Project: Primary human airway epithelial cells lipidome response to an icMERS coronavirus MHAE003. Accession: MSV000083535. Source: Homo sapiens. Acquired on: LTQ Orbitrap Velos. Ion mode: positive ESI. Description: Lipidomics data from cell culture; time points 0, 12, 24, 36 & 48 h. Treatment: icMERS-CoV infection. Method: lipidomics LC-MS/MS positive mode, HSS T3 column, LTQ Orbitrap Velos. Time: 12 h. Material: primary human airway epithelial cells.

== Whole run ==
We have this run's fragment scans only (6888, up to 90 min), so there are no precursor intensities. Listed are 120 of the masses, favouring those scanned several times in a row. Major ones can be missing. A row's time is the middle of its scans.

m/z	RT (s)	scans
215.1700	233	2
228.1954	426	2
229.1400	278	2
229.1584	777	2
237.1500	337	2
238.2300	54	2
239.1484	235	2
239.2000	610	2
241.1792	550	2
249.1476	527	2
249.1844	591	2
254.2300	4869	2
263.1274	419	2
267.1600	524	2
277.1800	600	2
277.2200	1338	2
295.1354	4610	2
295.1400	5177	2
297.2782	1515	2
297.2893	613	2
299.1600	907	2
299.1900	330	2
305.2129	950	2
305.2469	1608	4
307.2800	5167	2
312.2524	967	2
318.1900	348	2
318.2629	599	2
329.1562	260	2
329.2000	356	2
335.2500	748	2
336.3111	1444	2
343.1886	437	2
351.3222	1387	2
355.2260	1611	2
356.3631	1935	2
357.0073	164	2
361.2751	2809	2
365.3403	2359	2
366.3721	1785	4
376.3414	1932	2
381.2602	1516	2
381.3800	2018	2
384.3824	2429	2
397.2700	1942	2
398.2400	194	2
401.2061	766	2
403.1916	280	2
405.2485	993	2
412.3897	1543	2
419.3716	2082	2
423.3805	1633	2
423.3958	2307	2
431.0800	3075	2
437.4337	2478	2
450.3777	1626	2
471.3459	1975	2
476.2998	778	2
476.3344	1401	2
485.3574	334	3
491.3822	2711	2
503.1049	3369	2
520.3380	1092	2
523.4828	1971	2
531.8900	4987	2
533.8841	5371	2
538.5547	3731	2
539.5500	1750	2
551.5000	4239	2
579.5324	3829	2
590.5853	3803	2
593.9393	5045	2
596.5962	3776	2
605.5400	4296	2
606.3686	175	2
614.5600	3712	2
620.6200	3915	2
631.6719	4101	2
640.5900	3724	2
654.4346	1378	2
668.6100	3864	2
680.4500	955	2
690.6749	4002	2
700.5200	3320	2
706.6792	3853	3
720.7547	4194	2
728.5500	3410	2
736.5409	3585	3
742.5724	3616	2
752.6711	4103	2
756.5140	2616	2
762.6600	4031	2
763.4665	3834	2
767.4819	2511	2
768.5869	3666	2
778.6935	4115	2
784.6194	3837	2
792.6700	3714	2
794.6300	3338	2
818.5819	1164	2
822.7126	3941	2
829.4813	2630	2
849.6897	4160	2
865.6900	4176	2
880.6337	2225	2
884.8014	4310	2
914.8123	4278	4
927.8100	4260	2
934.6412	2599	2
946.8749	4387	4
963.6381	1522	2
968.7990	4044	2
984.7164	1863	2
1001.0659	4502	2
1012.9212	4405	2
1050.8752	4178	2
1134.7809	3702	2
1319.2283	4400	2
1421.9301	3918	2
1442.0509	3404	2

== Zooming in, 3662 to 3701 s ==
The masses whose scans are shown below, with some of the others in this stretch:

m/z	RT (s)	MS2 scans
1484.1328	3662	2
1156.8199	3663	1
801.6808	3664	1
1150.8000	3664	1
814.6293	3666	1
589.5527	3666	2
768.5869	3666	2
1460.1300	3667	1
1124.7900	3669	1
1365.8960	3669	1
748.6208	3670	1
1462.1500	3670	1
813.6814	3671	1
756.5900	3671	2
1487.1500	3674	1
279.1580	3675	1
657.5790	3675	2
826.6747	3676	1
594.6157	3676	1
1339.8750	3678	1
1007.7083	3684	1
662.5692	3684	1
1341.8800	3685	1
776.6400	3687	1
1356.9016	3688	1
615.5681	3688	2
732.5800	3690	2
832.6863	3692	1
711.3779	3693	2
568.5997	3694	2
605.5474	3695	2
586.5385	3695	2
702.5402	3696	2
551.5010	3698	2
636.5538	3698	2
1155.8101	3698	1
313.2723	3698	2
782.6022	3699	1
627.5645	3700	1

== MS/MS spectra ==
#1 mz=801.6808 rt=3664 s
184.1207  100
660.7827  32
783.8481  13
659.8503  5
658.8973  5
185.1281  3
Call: Tentatively the lipid SM 41:1;O2 (C46H94N2O6P, [M]+). A better scan would help confirm this. Confidence 0.69.

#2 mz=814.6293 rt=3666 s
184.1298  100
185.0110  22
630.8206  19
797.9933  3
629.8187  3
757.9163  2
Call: Best ion formula, uncertain: C46H89NO8P+. Some main peaks are unassigned, so the spectrum may be mixed.

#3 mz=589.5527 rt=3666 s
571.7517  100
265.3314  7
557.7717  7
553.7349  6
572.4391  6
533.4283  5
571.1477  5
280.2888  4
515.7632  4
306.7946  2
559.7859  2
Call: Composition C39H73O3+; not identified further. A better scan would help confirm this.

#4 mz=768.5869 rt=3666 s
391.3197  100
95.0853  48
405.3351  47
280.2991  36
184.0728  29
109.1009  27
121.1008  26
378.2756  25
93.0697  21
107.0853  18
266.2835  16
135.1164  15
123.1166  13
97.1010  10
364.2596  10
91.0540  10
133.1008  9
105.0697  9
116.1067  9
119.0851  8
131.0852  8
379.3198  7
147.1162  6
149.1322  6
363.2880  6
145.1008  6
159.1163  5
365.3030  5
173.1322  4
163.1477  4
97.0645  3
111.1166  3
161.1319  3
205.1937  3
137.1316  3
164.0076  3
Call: Best ion formula, uncertain: C44H83NO7P+. Confidence 0.83. Likely class: Glycerophospholipids.
Fragment ions:
m/z 405.3351 C26H45O3+
m/z 391.3197 C25H43O3+
m/z 379.3198 C24H43O3+
m/z 378.2756 C19H41NO4P+
m/z 365.3030 C23H41O3+
m/z 364.2596 C18H39NO4P+
m/z 363.2880 C23H39O3+
m/z 280.2991 C19H38N+
m/z 266.2835 C18H36N+
m/z 184.0728 C5H15NO4P+
m/z 173.1322 C13H17+
m/z 159.1163 C12H15+
m/z 149.1322 C11H17+
m/z 147.1162 C11H15+
m/z 145.1008 C11H13+
m/z 135.1164 C10H15+
m/z 133.1008 C10H13+
m/z 131.0852 C10H11+
m/z 123.1166 C9H15+
m/z 121.1008 C9H13+
m/z 119.0851 C9H11+
m/z 116.1067 C6H14NO+
m/z 109.1009 C8H13+
m/z 107.0853 C8H11+
m/z 105.0697 C8H9+
m/z 97.1010 C7H13+
m/z 95.0853 C7H11+
m/z 93.0697 C7H9+
m/z 91.0540 C7H7+

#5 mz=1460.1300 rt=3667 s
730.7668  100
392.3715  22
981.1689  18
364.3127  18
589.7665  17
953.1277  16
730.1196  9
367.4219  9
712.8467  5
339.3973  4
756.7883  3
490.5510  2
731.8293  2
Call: Best ion formula, uncertain: C82H161N2O14P2+. This ion alone may not settle the call. Some main peaks are unassigned, so the spectrum may be mixed.

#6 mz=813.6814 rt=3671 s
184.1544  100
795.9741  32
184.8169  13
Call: Best ion formula, uncertain: C47H94N2O6P+. A better scan would help confirm this. Some main peaks are unassigned, so the spectrum may be mixed.

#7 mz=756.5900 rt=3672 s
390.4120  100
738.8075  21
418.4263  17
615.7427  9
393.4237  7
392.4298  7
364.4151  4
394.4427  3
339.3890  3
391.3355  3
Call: Composition C43H83NO7P+; not identified further. A better scan would help confirm this.

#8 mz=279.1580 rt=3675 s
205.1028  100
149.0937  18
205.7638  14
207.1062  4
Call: Best ion formula, uncertain: C16H23O4+. A better scan would help confirm this.

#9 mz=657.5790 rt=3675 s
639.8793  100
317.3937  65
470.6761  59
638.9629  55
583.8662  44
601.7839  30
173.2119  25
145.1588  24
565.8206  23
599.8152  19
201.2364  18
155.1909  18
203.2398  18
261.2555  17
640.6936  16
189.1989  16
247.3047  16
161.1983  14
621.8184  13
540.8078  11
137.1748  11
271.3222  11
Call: Composition C43H77O4+; not identified further. A better scan would help confirm this.

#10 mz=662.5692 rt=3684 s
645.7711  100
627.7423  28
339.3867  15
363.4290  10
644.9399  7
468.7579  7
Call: Composition C41H76NO5+; not identified further. A better scan would help confirm this. Some main peaks are unassigned, so the spectrum may be mixed.

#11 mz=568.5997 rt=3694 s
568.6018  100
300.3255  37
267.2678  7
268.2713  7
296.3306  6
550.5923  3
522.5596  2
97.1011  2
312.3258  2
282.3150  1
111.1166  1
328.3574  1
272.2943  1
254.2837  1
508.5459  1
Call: Best ion formula, uncertain: C37H78NO2+. A better scan would help confirm this. Confidence 0.63.
Fragment ions:
m/z 568.6018 C37H78NO2+ (precursor)
m/z 550.5923 C37H76NO+ (H2O lost)
m/z 522.5596 C35H72NO+ (C2H6O lost)
m/z 312.3258 C20H42NO+
m/z 300.3255 C19H42NO+
m/z 296.3306 C20H42N+
m/z 267.2678 C18H35O+
m/z 97.1011 C7H13+

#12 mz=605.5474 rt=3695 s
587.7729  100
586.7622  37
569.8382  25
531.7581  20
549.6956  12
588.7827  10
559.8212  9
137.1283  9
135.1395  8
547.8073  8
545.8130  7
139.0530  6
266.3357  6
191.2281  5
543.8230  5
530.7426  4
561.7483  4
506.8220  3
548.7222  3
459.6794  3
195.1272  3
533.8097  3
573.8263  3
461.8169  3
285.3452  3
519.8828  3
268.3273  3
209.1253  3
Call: Composition C39H73O4+; not identified further. A better scan would help confirm this.

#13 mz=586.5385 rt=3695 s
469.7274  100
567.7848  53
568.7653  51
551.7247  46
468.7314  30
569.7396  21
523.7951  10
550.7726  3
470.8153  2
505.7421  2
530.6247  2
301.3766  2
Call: Best ion formula, uncertain: C35H72NO5+. Some main peaks are unassigned, so the spectrum may be mixed.

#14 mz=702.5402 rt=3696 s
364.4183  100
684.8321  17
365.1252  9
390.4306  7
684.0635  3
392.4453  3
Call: Best ion formula, uncertain: C39H77NO7P+. Some main peaks are unassigned, so the spectrum may be mixed.

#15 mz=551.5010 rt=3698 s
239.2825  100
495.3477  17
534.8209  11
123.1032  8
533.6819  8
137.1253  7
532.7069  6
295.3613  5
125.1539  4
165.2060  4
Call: Composition C35H67O4+; not identified further. A better scan would help confirm this.

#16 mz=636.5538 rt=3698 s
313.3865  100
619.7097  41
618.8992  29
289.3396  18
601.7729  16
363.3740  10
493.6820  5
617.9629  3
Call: Best ion formula, uncertain: C39H74NO5+. A better scan would help confirm this. Some main peaks are unassigned, so the spectrum may be mixed.

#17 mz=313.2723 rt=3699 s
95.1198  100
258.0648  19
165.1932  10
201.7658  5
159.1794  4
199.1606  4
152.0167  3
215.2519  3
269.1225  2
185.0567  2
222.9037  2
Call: Composition C19H37O3+; not identified further. A better scan would help confirm this. Some main peaks are unassigned, so the spectrum may be mixed.

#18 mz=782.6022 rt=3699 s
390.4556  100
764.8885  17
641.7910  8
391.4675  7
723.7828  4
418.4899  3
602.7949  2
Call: Best ion formula, uncertain: C45H85NO7P+. A better scan would help confirm this. Some main peaks are unassigned, so the spectrum may be mixed.

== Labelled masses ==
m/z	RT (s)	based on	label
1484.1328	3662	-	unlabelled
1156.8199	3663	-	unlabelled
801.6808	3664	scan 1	tentatively SM 41:1;O2, C46H94N2O6P [M]+
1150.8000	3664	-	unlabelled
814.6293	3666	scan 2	tentatively C46H89NO8P+ (the spectrum may be mixed)
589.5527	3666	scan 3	probably C39H73O3+
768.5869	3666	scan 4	tentatively C44H83NO7P+
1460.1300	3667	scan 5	tentatively C82H161N2O14P2+ (the spectrum may be mixed)
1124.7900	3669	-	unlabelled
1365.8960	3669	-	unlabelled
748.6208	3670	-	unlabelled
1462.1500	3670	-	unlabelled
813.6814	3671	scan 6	tentatively C47H94N2O6P+ (the spectrum may be mixed)
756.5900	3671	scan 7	probably C43H83NO7P+
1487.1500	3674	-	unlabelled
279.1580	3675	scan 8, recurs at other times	tentatively C16H23O4+ (perhaps background, or a peak's tail)
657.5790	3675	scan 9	probably C43H77O4+
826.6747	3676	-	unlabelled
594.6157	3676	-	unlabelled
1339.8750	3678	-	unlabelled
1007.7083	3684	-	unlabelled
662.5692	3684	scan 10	probably C41H76NO5+ (the spectrum may be mixed)
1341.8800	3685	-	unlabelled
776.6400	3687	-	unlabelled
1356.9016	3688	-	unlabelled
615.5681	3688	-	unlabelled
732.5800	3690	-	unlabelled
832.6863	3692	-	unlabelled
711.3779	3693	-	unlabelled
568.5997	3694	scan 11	tentatively C37H78NO2+
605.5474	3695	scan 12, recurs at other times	probably C39H73O4+ (perhaps background, or a peak's tail)
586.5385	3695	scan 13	tentatively C35H72NO5+ (the spectrum may be mixed)
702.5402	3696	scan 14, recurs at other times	tentatively C39H77NO7P+ (the spectrum may be mixed) (perhaps background, or a peak's tail)
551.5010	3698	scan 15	probably C35H67O4+
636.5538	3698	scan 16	tentatively C39H74NO5+ (the spectrum may be mixed)
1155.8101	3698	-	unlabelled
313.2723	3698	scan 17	probably C19H37O3+ (the spectrum may be mixed)
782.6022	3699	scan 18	tentatively C45H85NO7P+ (the spectrum may be mixed)
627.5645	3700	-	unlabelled